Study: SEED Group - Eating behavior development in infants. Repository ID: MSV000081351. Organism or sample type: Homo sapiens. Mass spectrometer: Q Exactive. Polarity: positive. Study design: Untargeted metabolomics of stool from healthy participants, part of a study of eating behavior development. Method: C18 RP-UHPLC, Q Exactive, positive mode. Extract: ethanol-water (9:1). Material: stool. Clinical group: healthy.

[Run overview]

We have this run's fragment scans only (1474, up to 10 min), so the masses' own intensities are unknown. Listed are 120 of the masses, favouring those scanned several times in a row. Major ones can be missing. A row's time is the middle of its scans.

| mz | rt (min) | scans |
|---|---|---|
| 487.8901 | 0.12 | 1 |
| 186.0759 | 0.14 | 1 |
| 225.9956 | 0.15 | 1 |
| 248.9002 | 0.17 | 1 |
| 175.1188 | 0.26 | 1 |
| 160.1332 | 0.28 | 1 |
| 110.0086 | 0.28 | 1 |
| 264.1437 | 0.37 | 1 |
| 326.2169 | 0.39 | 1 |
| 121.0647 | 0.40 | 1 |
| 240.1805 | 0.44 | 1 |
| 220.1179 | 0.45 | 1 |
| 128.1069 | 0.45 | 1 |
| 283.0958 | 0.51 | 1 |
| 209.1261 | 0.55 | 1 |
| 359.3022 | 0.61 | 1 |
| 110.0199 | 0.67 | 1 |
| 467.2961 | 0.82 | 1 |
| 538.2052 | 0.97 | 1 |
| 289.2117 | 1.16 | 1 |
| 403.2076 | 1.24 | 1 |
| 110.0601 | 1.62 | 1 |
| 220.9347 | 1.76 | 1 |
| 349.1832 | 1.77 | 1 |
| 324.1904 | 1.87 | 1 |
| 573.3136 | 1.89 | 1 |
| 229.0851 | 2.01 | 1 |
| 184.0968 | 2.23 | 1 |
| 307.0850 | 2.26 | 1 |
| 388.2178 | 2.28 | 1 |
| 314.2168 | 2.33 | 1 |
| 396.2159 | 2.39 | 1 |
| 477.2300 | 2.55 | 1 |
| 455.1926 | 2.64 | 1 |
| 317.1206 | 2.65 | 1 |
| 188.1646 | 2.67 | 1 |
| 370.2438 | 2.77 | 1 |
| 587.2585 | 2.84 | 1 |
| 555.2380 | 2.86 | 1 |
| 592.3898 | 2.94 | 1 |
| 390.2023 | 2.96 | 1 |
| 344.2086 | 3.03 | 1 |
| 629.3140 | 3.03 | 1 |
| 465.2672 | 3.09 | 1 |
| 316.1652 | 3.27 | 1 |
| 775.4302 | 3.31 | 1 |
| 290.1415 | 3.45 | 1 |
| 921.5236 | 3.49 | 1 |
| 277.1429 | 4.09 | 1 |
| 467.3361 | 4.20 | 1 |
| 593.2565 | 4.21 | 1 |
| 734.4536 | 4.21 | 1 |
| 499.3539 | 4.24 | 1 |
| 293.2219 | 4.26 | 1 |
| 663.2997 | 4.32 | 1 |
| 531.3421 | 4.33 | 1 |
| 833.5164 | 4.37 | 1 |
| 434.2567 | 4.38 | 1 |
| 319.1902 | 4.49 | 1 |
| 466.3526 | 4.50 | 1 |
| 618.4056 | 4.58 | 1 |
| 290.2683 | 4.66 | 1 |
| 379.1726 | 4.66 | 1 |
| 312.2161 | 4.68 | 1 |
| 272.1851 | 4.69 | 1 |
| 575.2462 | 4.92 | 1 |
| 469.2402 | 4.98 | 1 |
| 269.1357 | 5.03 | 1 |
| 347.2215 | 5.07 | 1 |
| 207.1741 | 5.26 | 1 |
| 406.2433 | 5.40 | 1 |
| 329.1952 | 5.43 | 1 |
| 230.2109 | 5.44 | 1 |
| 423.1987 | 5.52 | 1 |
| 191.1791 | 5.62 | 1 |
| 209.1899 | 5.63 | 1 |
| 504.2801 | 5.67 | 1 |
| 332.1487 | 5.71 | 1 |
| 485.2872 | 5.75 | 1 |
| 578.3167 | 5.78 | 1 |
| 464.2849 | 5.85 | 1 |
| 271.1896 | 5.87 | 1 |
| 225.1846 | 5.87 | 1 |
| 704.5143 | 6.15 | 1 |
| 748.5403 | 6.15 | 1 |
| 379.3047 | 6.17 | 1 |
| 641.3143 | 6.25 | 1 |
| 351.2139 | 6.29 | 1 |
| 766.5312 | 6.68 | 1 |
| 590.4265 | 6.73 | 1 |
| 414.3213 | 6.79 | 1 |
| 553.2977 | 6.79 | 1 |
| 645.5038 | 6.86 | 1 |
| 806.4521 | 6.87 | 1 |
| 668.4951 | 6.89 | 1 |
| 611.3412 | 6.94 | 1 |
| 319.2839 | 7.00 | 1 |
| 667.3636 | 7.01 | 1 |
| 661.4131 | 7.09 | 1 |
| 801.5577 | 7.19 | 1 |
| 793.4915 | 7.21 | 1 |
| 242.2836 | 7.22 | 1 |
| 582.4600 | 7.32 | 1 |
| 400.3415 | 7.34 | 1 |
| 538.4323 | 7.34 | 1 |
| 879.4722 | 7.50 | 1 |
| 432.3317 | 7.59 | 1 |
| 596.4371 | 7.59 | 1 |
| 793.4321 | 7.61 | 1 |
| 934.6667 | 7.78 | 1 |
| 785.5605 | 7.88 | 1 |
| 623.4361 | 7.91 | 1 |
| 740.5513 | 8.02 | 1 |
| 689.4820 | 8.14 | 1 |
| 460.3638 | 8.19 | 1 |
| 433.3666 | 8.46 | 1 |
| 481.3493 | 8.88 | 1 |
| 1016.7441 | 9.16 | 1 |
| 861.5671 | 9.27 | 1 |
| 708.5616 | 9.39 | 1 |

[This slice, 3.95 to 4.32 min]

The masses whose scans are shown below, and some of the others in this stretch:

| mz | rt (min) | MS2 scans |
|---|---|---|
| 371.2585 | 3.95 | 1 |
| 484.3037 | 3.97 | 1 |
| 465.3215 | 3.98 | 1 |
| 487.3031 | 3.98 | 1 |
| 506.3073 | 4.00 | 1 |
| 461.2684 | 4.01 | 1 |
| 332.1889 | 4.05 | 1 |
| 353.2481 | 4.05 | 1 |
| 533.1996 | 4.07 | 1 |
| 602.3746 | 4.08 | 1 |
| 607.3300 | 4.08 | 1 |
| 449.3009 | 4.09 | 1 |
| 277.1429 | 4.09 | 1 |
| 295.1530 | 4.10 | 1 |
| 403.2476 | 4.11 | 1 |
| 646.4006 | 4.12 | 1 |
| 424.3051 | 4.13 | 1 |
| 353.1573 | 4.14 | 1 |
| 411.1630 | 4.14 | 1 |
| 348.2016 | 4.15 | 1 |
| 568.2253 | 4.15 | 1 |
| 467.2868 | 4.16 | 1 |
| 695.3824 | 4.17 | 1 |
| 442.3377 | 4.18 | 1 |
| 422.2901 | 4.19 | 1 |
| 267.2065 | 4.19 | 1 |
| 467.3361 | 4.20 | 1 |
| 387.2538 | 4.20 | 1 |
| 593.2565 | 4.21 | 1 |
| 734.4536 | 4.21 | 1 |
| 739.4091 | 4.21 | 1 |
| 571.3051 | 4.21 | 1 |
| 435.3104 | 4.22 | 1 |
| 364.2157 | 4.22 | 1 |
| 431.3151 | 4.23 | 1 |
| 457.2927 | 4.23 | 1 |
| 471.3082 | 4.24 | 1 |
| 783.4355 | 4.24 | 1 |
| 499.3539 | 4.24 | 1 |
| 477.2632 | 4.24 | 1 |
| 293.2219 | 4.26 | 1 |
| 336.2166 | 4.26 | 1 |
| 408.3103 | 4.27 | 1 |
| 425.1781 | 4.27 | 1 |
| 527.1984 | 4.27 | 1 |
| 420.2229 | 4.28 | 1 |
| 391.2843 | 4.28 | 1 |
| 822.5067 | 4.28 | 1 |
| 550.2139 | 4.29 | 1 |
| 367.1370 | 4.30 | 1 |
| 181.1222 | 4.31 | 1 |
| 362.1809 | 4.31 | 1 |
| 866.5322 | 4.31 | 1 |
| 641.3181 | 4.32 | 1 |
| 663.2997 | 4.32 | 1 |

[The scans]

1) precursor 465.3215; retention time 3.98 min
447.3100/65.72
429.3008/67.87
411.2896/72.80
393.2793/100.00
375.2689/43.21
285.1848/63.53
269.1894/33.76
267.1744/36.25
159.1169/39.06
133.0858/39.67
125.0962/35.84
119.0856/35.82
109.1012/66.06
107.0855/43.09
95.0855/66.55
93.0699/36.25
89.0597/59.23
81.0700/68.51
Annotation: Composition C27H45O6+; not identified further.
Peak formulas, by exact mass: m/z 81.0700 C6H9+; m/z 93.0699 C7H9+; m/z 95.0855 C7H11+; m/z 107.0855 C8H11+; m/z 109.1012 C8H13+; m/z 119.0856 C9H11+; m/z 125.0962 C8H13O+; m/z 159.1169 C12H15+; m/z 375.2689 C27H35O+; m/z 393.2793 C27H37O2+; m/z 411.2896 C27H39O3+ (3 H2O lost); m/z 429.3008 C27H41O4+ (2 H2O lost); m/z 447.3100 C27H43O5+ (H2O lost)
Candidates for C27H44O6 [M+H]+, with the chance of each: Ecdysone, CC(C(O)CCC(C)(C)O)C1CCC2(O)C3=CC(=O)C4CC(O)C(O)CC4(C)C3CCC12C 0.11; 2-Deoxy-20-hydroxyecdysone, CC(C)(O)CCC(O)C(C)(O)C1CCC2(O)C3=CC(=O)C4CC(O)CCC4(C)C3CCC12C 0.04; other 0.85

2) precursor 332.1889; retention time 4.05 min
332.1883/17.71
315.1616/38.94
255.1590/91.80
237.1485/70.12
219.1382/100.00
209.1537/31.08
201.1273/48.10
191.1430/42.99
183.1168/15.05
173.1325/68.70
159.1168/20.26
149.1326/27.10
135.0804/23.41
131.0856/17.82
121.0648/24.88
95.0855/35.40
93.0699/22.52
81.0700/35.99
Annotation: Composition C16H30NO4S+; not identified further.
Peak formulas, by exact mass: m/z 81.0700 C6H9+; m/z 93.0699 C7H9+; m/z 95.0855 C7H11+; m/z 121.0648 C8H9O+; m/z 131.0856 C10H11+; m/z 135.0804 C9H11O+; m/z 149.1326 C11H17+; m/z 159.1168 C12H15+; m/z 173.1325 C13H17+; m/z 183.1168 C14H15+; m/z 191.1430 C13H19O+; m/z 201.1273 C14H17O+; m/z 209.1537 C13H21O2+; m/z 219.1382 C14H19O2+; m/z 237.1485 C14H21O3+; m/z 255.1590 C14H23O4+ (C2H7NS lost); m/z 315.1616 C16H27O4S+ (NH3 lost); m/z 332.1883 C16H30NO4S+ (precursor)

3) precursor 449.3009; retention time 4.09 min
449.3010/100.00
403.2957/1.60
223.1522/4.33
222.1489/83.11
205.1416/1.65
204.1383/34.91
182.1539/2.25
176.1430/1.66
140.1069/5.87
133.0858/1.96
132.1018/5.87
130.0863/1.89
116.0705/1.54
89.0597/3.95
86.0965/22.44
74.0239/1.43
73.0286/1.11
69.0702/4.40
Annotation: Ion formula probably C25H41N2O5+.
Peak formulas, by exact mass: m/z 69.0702 C5H9+; m/z 86.0965 C5H12N+; m/z 132.1018 C6H14NO2+; m/z 140.1069 C8H14NO+; m/z 204.1383 C13H18NO+; m/z 222.1489 C13H20NO2+; m/z 449.3010 C25H41N2O5+ (precursor)

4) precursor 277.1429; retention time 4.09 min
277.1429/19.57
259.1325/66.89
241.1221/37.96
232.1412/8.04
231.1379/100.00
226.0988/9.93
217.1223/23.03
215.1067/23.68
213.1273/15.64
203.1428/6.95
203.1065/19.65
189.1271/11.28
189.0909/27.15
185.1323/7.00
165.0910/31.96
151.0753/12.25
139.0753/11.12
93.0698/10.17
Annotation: Composition C16H21O4+; not identified further.
Peak formulas, by exact mass: m/z 93.0698 C7H9+; m/z 139.0753 C8H11O2+; m/z 151.0753 C9H11O2+; m/z 165.0910 C10H13O2+; m/z 185.1323 C14H17+ (C2H4O4 lost); m/z 189.0909 C12H13O2+ (C4H8O2 lost); m/z 189.1271 C13H17O+ (C3H4O3 lost); m/z 203.1065 C13H15O2+ (C3H6O2 lost); m/z 203.1428 C14H19O+ (C2H2O3 lost); m/z 213.1273 C15H17O+ (CH2O2 + H2O lost); m/z 215.1067 C14H15O2+ (C2H6O2 lost); m/z 217.1223 C14H17O2+ (C2H4O2 lost); m/z 231.1379 C15H19O2+ (CH2O2 lost); m/z 241.1221 C16H17O2+ (2 H2O lost); m/z 259.1325 C16H19O3+ (H2O lost); m/z 277.1429 C16H21O4+ (precursor)

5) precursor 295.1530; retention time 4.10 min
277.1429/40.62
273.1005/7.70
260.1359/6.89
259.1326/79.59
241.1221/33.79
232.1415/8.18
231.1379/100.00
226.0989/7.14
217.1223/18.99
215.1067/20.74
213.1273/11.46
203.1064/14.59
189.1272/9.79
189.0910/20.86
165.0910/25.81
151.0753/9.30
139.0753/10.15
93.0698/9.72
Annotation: Ion C16H23O5+, likely [M+H]+ of C16H22O5; structure open.
Peak formulas, by exact mass: m/z 93.0698 C7H9+; m/z 139.0753 C8H11O2+; m/z 151.0753 C9H11O2+; m/z 165.0910 C10H13O2+; m/z 189.0910 C12H13O2+; m/z 189.1272 C13H17O+; m/z 203.1064 C13H15O2+ (C3H8O3 lost); m/z 213.1273 C15H17O+; m/z 215.1067 C14H15O2+; m/z 217.1223 C14H17O2+ (C2H6O3 lost); m/z 231.1379 C15H19O2+ (CH2O2 + H2O lost); m/z 241.1221 C16H17O2+ (3 H2O lost); m/z 259.1326 C16H19O3+ (2 H2O lost); m/z 277.1429 C16H21O4+ (H2O lost)
Candidates for C16H22O5 [M+H]+, with the chance of each: Tocopheronic acid, CC1=C(C)C(=O)C(CCC(C)(O)CCC(=O)O)=C(C)C1=O 0.48; other 0.52

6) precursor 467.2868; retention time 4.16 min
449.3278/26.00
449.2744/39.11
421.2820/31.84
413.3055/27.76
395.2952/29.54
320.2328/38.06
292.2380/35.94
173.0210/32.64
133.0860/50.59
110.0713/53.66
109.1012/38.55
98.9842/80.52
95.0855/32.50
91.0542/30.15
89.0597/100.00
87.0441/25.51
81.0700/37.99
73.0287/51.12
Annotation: Losses from the precursor: CH2O2 to 421.2820. Small ions: 110.0713 C5H8N3+, 109.1012 C8H13+, 95.0855 C7H11+, 91.0542 C7H7+, 89.0597 C4H9O2+, 87.0441 C4H7O2+, 81.0700 C6H9+, 73.0287 C3H5O2+. Commonly read as 110.0713 (histidine immonium), 91.0542 (benzyl or tropylium), 89.0597 (polyethylene glycol unit), though other structures fit.

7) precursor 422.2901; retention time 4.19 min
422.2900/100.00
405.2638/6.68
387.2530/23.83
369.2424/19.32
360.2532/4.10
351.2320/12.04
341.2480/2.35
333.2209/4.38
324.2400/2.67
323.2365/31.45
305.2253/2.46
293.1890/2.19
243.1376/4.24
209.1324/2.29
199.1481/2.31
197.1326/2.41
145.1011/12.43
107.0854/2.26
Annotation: Tentatively 3a-7,12-diketo-cholanic-acid, CC(CCC(=O)O)C1CCC2C3C(=O)CC4CC(O)CCC4(C)C3CC(=O)C12C or a related isomer (C24H36O5, [M+NH4]+). Likely class: Steroids and steroid derivatives.
Peak formulas, by exact mass: m/z 107.0854 C8H11+; m/z 145.1011 C11H13+; m/z 197.1326 C15H17+; m/z 199.1481 C15H19+; m/z 209.1324 C16H17+; m/z 293.1890 C21H25O+; m/z 305.2253 C23H29+; m/z 323.2365 C23H31O+; m/z 333.2209 C24H29O+; m/z 341.2480 C23H33O2+; m/z 351.2320 C24H31O2+; m/z 360.2532 C22H34NO3+ (C2H6O2 lost); m/z 369.2424 C24H33O3+ (2 H2O + NH3 lost); m/z 387.2530 C24H35O4+ (H2O + NH3 lost); m/z 405.2638 C24H37O5+ (NH3 lost); m/z 422.2900 C24H40NO5+ (precursor)
Candidates for C24H36O5 [M+NH4]+, with the chance of each: 3a-7,12-diketo-cholanic-acid, CC(CCC(=O)O)C1CCC2C3C(=O)CC4CC(O)CCC4(C)C3CC(=O)C12C 0.14; 3alpha,11-Dihydroxy-12-oxo-5beta-chol-9(11)-en-24-oic Acid, CC(CCC(=O)O)C1CCC2C3CCC4CC(O)CCC4(C)C3=C(O)C(=O)C12C 0.04; other 0.82

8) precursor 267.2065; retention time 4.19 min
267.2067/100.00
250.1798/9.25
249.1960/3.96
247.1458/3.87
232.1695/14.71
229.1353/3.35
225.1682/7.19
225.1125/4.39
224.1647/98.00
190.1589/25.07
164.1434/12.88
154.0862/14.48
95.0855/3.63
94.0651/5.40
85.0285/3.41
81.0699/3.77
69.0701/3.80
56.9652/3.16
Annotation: Ion C15H27N2O2+, likely [M+H]+ of C15H26N2O2; structure open.
Peak formulas, by exact mass: m/z 94.0651 C6H8N+; m/z 154.0862 C8H12NO2+; m/z 164.1434 C11H18N+; m/z 190.1589 C13H20N+ (C2H7NO2 lost); m/z 224.1647 C13H22NO2+ (C2H5N lost); m/z 232.1695 C15H22NO+ (H2O + NH3 lost); m/z 249.1960 C15H25N2O+ (H2O lost); m/z 250.1798 C15H24NO2+ (NH3 lost); m/z 267.2067 C15H27N2O2+ (precursor)

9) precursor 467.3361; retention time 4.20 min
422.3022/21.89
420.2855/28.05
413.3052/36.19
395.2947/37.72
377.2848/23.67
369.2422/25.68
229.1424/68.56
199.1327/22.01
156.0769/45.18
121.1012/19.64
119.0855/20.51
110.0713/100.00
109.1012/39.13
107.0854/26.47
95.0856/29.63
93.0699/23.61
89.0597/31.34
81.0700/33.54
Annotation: Ion C27H47O6+, likely [M+H]+ of C27H46O6; structure open. Likely class: Steroids and steroid derivatives. This scan alone may not settle the call.
Peak formulas, by exact mass: m/z 81.0700 C6H9+; m/z 93.0699 C7H9+; m/z 95.0856 C7H11+; m/z 107.0854 C8H11+; m/z 109.1012 C8H13+; m/z 119.0855 C9H11+; m/z 121.1012 C9H13+; m/z 199.1327 C11H19O3+; m/z 369.2422 C24H33O3+; m/z 377.2848 C27H37O+; m/z 395.2947 C27H39O2+; m/z 413.3052 C27H41O3+ (3 H2O lost); m/z 420.2855 C25H40O5+•; m/z 422.3022 C25H42O5+•

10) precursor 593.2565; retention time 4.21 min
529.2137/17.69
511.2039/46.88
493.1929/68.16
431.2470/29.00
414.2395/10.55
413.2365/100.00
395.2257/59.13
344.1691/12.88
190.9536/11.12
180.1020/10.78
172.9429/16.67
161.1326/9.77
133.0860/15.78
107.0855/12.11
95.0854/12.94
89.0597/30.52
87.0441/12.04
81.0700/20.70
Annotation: Small ions: 161.1326 C12H17+, 107.0855 C8H11+, 95.0854 C7H11+, 89.0597 C4H9O2+, 87.0441 C4H7O2+, 81.0700 C6H9+. Commonly read as 89.0597 (polyethylene glycol unit), though other structures fit.

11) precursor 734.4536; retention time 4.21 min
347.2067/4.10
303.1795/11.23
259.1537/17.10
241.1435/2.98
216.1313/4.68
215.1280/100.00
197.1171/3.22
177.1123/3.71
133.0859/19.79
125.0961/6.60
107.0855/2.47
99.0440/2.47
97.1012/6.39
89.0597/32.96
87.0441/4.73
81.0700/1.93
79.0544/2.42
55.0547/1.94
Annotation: Ion C33H68NO16+, likely [M+NH4]+ of C33H64O16; structure open.
Peak formulas, by exact mass: m/z 87.0441 C4H7O2+; m/z 89.0597 C4H9O2+; m/z 97.1012 C7H13+; m/z 125.0961 C8H13O+; m/z 215.1280 C11H19O4+; m/z 259.1537 C13H23O5+; m/z 303.1795 C15H27O6+; m/z 347.2067 C17H31O7+

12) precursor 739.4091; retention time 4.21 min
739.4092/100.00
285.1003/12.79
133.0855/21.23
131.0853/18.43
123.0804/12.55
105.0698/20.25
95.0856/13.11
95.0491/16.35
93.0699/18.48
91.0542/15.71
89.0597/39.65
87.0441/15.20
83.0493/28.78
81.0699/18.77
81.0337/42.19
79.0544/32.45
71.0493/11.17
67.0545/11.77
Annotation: Comes out with scan 11, and together they fit one molecule, C33H64O16, as [M+NH4]+ there and [M+Na]+ here. The ion is then C33H64NaO16+.
Peak formulas, by exact mass: m/z 67.0545 C5H7+; m/z 71.0493 C4H7O+; m/z 79.0544 C6H7+; m/z 81.0337 C5H5O+; m/z 81.0699 C6H9+; m/z 83.0493 C5H7O+; m/z 87.0441 C4H7O2+; m/z 89.0597 C4H9O2+; m/z 91.0542 C7H7+; m/z 93.0699 C7H9+; m/z 95.0491 C6H7O+; m/z 95.0856 C7H11+; m/z 105.0698 C8H9+; m/z 123.0804 C8H11O+; m/z 131.0853 C10H11+; m/z 739.4092 C33H64NaO16+ (precursor)

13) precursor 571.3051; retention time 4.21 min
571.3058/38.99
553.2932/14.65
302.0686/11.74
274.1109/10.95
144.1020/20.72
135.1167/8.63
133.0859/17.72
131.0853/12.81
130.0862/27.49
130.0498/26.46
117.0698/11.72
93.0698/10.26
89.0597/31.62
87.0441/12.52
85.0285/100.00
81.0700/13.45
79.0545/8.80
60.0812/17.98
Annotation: Formula candidates: C28H47N2O8S+ 0.40. Small ions: 144.1020 C7H14NO2+, 135.1167 C10H15+, 131.0853 C10H11+, 130.0862 C6H12NO2+, 130.0498 C5H8NO3+, 117.0698 C9H9+, 93.0698 C7H9+, 89.0597 C4H9O2+, 87.0441 C4H7O2+, 85.0285 C4H5O2+, 81.0700 C6H9+, 79.0545 C6H7+, 60.0812 C3H10N+. Commonly read as 89.0597 (polyethylene glycol unit), 85.0285 (the acylcarnitine marker), though other structures fit.

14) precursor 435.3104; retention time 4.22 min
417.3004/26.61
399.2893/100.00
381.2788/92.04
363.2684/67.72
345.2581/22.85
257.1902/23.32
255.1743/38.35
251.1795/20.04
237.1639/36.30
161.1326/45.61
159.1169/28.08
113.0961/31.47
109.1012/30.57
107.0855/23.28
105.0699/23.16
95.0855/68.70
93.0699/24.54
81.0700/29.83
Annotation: Composition C26H43O5+; not identified further. Likely class: Steroids and steroid derivatives.
Peak formulas, by exact mass: m/z 81.0700 C6H9+; m/z 93.0699 C7H9+; m/z 95.0855 C7H11+; m/z 105.0699 C8H9+; m/z 107.0855 C8H11+; m/z 109.1012 C8H13+; m/z 113.0961 C7H13O+; m/z 159.1169 C12H15+; m/z 161.1326 C12H17+; m/z 237.1639 C18H21+; m/z 257.1902 C18H25O+; m/z 345.2581 C26H33+; m/z 363.2684 C26H35O+; m/z 381.2788 C26H37O2+ (3 H2O lost); m/z 399.2893 C26H39O3+ (2 H2O lost); m/z 417.3004 C26H41O4+ (H2O lost)

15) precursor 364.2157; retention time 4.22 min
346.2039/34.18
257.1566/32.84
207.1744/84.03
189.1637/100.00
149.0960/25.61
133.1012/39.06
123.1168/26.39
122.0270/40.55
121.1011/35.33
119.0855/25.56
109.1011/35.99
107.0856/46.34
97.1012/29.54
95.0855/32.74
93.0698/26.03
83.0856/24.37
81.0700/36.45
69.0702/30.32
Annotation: Ion C17H34NO5S+, likely [M+H]+ of C17H33NO5S; structure open. Likely class: Carboxylic acids and derivatives.
Peak formulas, by exact mass: m/z 69.0702 C5H9+; m/z 81.0700 C6H9+; m/z 83.0856 C6H11+; m/z 93.0698 C7H9+; m/z 95.0855 C7H11+; m/z 97.1012 C7H13+; m/z 107.0856 C8H11+; m/z 109.1011 C8H13+; m/z 119.0855 C9H11+; m/z 121.1011 C9H13+; m/z 122.0270 C3H8NO2S+; m/z 123.1168 C9H15+; m/z 149.0960 C10H13O+; m/z 189.1637 C14H21+; m/z 207.1744 C14H23O+; m/z 257.1566 C14H25O2S+; m/z 346.2039 C17H32NO4S+ (H2O lost)

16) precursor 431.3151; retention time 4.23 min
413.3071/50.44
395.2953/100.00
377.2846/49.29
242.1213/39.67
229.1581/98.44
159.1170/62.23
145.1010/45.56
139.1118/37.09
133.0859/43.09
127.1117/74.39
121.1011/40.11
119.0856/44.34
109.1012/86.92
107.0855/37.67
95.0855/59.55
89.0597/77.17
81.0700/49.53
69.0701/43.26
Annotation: Elutes with scan 9, and together they fit one molecule, C27H46O6, as [M+H]+ there and [M+H-2H2O]+ here. Without that clue: Losses from the precursor: 2 H2O to 395.2953, 3 H2O to 377.2846. Small ions: 159.1170 C12H15+, 145.1010 C11H13+, 139.1118 C9H15O+, 127.1117 C8H15O+, 121.1011 C9H13+, 119.0856 C9H11+, 109.1012 C8H13+, 107.0855 C8H11+, 95.0855 C7H11+, 89.0597 C4H9O2+, 81.0700 C6H9+, 69.0701 C5H9+. Commonly read as 89.0597 (polyethylene glycol unit), though other structures fit.

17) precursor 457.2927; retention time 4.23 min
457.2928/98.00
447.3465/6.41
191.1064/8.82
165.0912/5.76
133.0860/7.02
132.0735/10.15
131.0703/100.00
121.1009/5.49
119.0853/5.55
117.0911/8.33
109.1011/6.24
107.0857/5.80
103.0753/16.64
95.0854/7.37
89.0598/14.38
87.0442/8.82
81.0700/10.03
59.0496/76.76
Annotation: Formula candidates: C28H41O5+ 0.18. Small ions: 131.0703 C6H11O3+, 121.1009 C9H13+, 119.0853 C9H11+, 117.0911 C6H13O2+, 109.1011 C8H13+, 107.0857 C8H11+, 103.0753 C5H11O2+, 95.0854 C7H11+, 89.0598 C4H9O2+, 87.0442 C4H7O2+, 81.0700 C6H9+, 59.0496 C3H7O+.

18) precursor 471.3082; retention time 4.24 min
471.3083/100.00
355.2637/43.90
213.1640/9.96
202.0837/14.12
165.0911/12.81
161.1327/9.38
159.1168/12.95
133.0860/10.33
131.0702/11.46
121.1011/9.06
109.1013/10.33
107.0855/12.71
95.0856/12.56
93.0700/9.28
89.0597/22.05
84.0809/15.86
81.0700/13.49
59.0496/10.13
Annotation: Small ions: 161.1327 C12H17+, 159.1168 C12H15+, 131.0702 C6H11O3+, 121.1011 C9H13+, 109.1013 C8H13+, 107.0855 C8H11+, 95.0856 C7H11+, 93.0700 C7H9+, 89.0597 C4H9O2+, 84.0809 C5H10N+, 81.0700 C6H9+, 59.0496 C3H7O+. Commonly read as 89.0597 (polyethylene glycol unit), 84.0809 (lysine or pipecolate immonium), though other structures fit.

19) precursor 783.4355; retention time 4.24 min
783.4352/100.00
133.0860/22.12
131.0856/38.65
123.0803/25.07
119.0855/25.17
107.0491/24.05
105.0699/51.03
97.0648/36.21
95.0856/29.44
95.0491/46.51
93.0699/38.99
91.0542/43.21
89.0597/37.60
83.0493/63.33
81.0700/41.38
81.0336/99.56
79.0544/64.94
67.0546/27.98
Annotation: Ion formula probably C35H68NaO17+. This ion alone may not settle the call.
Peak formulas, by exact mass: m/z 67.0546 C5H7+; m/z 79.0544 C6H7+; m/z 81.0336 C5H5O+; m/z 81.0700 C6H9+; m/z 83.0493 C5H7O+; m/z 89.0597 C4H9O2+; m/z 91.0542 C7H7+; m/z 93.0699 C7H9+; m/z 95.0491 C6H7O+; m/z 95.0856 C7H11+; m/z 97.0648 C6H9O+; m/z 105.0699 C8H9+; m/z 107.0491 C7H7O+; m/z 119.0855 C9H11+; m/z 123.0803 C8H11O+; m/z 131.0856 C10H11+; m/z 783.4352 C35H68NaO17+ (precursor)

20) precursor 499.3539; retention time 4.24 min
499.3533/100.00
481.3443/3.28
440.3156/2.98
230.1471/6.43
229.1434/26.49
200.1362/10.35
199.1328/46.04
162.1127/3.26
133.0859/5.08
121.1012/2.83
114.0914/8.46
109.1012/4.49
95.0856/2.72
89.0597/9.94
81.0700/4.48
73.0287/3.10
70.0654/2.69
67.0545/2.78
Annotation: Ion formula probably C30H47N2O4+. This scan alone may not settle the call.
Peak formulas, by exact mass: m/z 67.0545 C5H7+; m/z 70.0654 C4H8N+; m/z 73.0287 C3H5O2+; m/z 81.0700 C6H9+; m/z 95.0856 C7H11+; m/z 109.1012 C8H13+; m/z 114.0914 C6H12NO+; m/z 121.1012 C9H13+; m/z 162.1127 C7H16NO3+; m/z 199.1328 C11H19O3+; m/z 229.1434 C12H21O4+; m/z 440.3156 C28H42NO3+ (C2H5NO lost); m/z 481.3443 C30H45N2O3+ (H2O lost); m/z 499.3533 C30H47N2O4+ (precursor)

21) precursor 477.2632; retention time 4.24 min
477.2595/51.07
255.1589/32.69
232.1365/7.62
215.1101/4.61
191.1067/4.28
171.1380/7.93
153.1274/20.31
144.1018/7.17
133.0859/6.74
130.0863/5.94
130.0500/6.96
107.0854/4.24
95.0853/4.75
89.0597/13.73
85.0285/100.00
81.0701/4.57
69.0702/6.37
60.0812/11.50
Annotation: Small ions: 171.1380 C10H19O2+, 153.1274 C10H17O+, 144.1018 C7H14NO2+, 130.0863 C6H12NO2+, 130.0500 C5H8NO3+, 89.0597 C4H9O2+, 85.0285 C4H5O2+, 69.0702 C5H9+, 60.0812 C3H10N+. Commonly read as 85.0285 (the acylcarnitine marker), though other structures fit.

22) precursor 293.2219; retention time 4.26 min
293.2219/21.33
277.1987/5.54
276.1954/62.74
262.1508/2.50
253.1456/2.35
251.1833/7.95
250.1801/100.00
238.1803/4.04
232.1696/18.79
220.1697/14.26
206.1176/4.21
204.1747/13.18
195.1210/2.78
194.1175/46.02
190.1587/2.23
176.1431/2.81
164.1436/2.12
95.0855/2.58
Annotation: Composition C17H29N2O2+; not identified further.
Peak formulas, by exact mass: m/z 194.1175 C11H16NO2+ (C6H13N lost); m/z 204.1747 C14H22N+ (C3H7NO2 lost); m/z 206.1176 C12H16NO2+ (C5H13N lost); m/z 220.1697 C14H22NO+ (C3H7NO lost); m/z 232.1696 C15H22NO+ (C2H7NO lost); m/z 238.1803 C14H24NO2+ (C3H5N lost); m/z 250.1801 C15H24NO2+ (C2H5N lost); m/z 276.1954 C17H26NO2+ (NH3 lost); m/z 293.2219 C17H29N2O2+ (precursor)

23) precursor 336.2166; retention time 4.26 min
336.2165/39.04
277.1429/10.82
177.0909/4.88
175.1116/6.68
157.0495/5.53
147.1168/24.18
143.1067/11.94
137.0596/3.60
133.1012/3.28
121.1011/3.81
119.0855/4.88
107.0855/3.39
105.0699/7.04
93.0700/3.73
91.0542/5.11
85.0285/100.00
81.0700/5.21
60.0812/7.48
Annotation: Composition C19H30NO4+; not identified further. Likely class: Fatty Acyls.
Peak formulas, by exact mass: m/z 60.0812 C3H10N+; m/z 81.0700 C6H9+; m/z 85.0285 C4H5O2+; m/z 91.0542 C7H7+; m/z 105.0699 C8H9+; m/z 119.0855 C9H11+; m/z 143.1067 C8H15O2+; m/z 147.1168 C11H15+; m/z 157.0495 C7H9O4+; m/z 175.1116 C12H15O+; m/z 177.0909 C11H13O2+; m/z 277.1429 C16H21O4+ (C3H9N lost); m/z 336.2165 C19H30NO4+ (precursor)

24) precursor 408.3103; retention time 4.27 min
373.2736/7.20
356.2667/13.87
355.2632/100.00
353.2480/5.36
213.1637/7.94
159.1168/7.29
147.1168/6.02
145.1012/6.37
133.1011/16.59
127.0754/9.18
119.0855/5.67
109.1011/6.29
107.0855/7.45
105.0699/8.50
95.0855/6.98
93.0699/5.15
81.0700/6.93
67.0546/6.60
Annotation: Tentatively 7alpha-hydroxy-3-oxo-5beta-cholan-24-oate, CC(CCC(=O)O)C1CCC2C3C(O)CC4CC(=O)CCC4(C)C3CCC12C or a related isomer (C24H38O4, [M+NH4]+). Likely class: Steroids and steroid derivatives.
Peak formulas, by exact mass: m/z 67.0546 C5H7+; m/z 81.0700 C6H9+; m/z 93.0699 C7H9+; m/z 95.0855 C7H11+; m/z 105.0699 C8H9+; m/z 107.0855 C8H11+; m/z 109.1011 C8H13+; m/z 119.0855 C9H11+; m/z 127.0754 C7H11O2+; m/z 145.1012 C11H13+; m/z 147.1168 C11H15+; m/z 159.1168 C12H15+; m/z 213.1637 C16H21+; m/z 355.2632 C24H35O2+ (2 H2O + NH3 lost); m/z 373.2736 C24H37O3+ (H2O + NH3 lost)

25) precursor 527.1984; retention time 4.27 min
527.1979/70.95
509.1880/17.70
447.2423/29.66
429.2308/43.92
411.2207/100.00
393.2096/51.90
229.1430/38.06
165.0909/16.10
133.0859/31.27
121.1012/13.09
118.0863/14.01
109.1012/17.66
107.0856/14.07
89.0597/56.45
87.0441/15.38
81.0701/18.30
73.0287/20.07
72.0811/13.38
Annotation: Losses from the precursor: H2O to 509.1880, SO3 to 447.2423. Small ions: 121.1012 C9H13+, 118.0863 C5H12NO2+, 109.1012 C8H13+, 107.0856 C8H11+, 89.0597 C4H9O2+, 87.0441 C4H7O2+, 81.0701 C6H9+, 73.0287 C3H5O2+, 72.0811 C4H10N+. Commonly read as 89.0597 (polyethylene glycol unit), though other structures fit.

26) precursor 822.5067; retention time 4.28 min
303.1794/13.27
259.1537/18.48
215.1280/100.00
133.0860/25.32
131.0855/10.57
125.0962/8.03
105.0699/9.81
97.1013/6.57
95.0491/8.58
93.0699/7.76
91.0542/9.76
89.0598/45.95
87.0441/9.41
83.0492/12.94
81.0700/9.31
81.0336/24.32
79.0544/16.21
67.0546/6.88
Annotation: Ion C37H76NO18+, likely [M+NH4]+ of C37H72O18; structure open. This scan alone may not settle the call.
Peak formulas, by exact mass: m/z 67.0546 C5H7+; m/z 79.0544 C6H7+; m/z 81.0336 C5H5O+; m/z 81.0700 C6H9+; m/z 83.0492 C5H7O+; m/z 87.0441 C4H7O2+; m/z 89.0598 C4H9O2+; m/z 91.0542 C7H7+; m/z 93.0699 C7H9+; m/z 95.0491 C6H7O+; m/z 97.1013 C7H13+; m/z 105.0699 C8H9+; m/z 125.0962 C8H13O+; m/z 131.0855 C10H11+; m/z 215.1280 C11H19O4+; m/z 259.1537 C13H23O5+; m/z 303.1794 C15H27O6+
Candidates for C37H72O18 [M+NH4]+, with the chance of each: O=C(O)CCCCCCCC(=O)OCCOCCOCCOCCOCCOCCOCCOCCOCCOCCOCCOCCOCCOCCO (in silico) 0.14; other 0.86

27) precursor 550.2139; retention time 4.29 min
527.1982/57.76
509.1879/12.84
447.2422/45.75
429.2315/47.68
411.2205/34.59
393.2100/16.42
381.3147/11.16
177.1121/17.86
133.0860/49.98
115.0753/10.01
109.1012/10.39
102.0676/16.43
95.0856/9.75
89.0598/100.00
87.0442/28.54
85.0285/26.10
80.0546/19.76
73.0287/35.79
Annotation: Small ions: 115.0753 C6H11O2+, 109.1012 C8H13+, 95.0856 C7H11+, 89.0598 C4H9O2+, 87.0442 C4H7O2+, 85.0285 C4H5O2+, 73.0287 C3H5O2+. Commonly read as 89.0598 (polyethylene glycol unit), though other structures fit.

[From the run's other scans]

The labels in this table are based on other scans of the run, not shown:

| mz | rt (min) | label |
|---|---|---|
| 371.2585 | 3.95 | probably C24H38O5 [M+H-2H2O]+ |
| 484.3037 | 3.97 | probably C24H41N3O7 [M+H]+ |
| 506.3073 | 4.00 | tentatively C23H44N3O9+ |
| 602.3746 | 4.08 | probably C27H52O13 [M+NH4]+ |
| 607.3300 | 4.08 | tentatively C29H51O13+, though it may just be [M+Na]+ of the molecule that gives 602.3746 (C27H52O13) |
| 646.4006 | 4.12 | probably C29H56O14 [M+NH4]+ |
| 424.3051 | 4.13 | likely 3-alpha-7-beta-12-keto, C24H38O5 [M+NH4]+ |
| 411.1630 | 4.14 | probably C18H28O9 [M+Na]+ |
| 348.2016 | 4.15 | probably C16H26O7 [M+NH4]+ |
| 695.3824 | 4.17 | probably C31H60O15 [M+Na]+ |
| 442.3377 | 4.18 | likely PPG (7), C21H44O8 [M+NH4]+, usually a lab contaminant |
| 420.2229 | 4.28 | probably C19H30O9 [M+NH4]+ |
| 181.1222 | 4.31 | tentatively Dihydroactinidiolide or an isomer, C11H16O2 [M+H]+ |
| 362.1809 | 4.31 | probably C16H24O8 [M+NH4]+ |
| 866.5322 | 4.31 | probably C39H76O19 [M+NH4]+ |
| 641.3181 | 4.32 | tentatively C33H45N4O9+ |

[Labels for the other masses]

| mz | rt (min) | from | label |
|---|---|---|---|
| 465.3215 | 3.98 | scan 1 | C27H45O6+ |
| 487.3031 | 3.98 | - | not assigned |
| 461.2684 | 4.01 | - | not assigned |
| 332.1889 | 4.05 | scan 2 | C16H30NO4S+ |
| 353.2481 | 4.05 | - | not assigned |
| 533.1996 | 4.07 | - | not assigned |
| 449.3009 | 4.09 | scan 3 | tentatively C25H41N2O5+ |
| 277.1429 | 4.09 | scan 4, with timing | probably [M+H-H2O]+ of the molecule that gives 295.1530 (C16H22O5) |
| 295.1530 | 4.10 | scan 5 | probably C16H22O5 [M+H]+ |
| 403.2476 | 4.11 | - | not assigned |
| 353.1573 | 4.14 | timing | probably [M+Na]+ of the molecule that gives 348.2016 (C16H26O7) |
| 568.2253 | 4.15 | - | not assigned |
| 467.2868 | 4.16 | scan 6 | not assigned |
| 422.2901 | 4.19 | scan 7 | tentatively 3a-7,12-diketo-cholanic-acid or an isomer, C24H36O5 [M+NH4]+ |
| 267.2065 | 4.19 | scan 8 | probably C15H26N2O2 [M+H]+ |
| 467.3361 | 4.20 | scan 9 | probably C27H46O6 [M+H]+ |
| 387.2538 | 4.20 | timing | probably [M+H-H2O]+ of the molecule that gives 422.2901 (tentatively 3a-7,12-diketo-cholanic-acid or an isomer) |
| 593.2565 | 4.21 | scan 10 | not assigned |
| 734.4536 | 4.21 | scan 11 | probably C33H64O16 [M+NH4]+ |
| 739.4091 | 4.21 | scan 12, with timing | probably [M+Na]+ of the molecule that gives 734.4536 (C33H64O16) |
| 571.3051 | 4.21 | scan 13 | not assigned |
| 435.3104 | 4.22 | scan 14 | C26H43O5+ |
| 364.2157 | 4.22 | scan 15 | probably C17H33NO5S [M+H]+ |
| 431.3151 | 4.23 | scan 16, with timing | probably [M+H-2H2O]+ of the molecule that gives 467.3361 (C27H46O6) |
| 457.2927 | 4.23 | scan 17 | not assigned |
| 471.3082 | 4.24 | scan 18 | not assigned |
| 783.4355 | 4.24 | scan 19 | tentatively C35H68NaO17+ |
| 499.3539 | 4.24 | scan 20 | tentatively C30H47N2O4+ |
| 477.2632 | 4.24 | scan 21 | not assigned |
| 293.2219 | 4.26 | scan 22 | C17H29N2O2+ |
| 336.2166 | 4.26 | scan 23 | C19H30NO4+ |
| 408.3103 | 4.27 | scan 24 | tentatively 7alpha-hydroxy-3-oxo-5beta-cholan-24-oate or an isomer, C24H38O4 [M+NH4]+ |
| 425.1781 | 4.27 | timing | probably [M+Na]+ of the molecule that gives 420.2229 (C19H30O9) |
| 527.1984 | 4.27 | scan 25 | not assigned |
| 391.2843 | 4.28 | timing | probably [M+H]+ of the molecule that gives 408.3103 (tentatively 7alpha-hydroxy-3-oxo-5beta-cholan-24-oate or an isomer) |
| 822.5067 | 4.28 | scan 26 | probably C37H72O18 [M+NH4]+ |
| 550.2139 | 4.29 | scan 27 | not assigned |
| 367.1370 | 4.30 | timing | probably [M+Na]+ of the molecule that gives 362.1809 (C16H24O8) |
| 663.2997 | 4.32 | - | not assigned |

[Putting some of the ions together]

- At 4.10 min, 2 masses probably come from one molecule, C16H22O5: 295.1530 [M+H]+ and 277.1429 [M+H-H2O]+.
- At 4.15 min, 2 masses probably come from one molecule, C16H26O7: 348.2016 [M+NH4]+ and 353.1573 [M+Na]+.
- At 4.19 min, 2 masses probably come from one molecule, tentatively 3a-7,12-diketo-cholanic-acid or an isomer (C24H36O5): 422.2901 [M+NH4]+ and 387.2538 [M+H-H2O]+.
- At 4.20 min, 2 masses probably come from one molecule, C27H46O6: 467.3361 [M+H]+ and 431.3151 [M+H-2H2O]+.
- At 4.21 min, 2 masses probably come from one molecule, C33H64O16: 734.4536 [M+NH4]+ and 739.4091 [M+Na]+.
- At 4.27 min, 2 masses probably come from one molecule, tentatively 7alpha-hydroxy-3-oxo-5beta-cholan-24-oate or an isomer (C24H38O4): 408.3103 [M+NH4]+ and 391.2843 [M+H]+.
- At 4.28 min, 2 masses probably come from one molecule, C19H30O9: 420.2229 [M+NH4]+ and 425.1781 [M+Na]+.
- At 4.31 min, 2 masses probably come from one molecule, C16H24O8: 362.1809 [M+NH4]+ and 367.1370 [M+Na]+.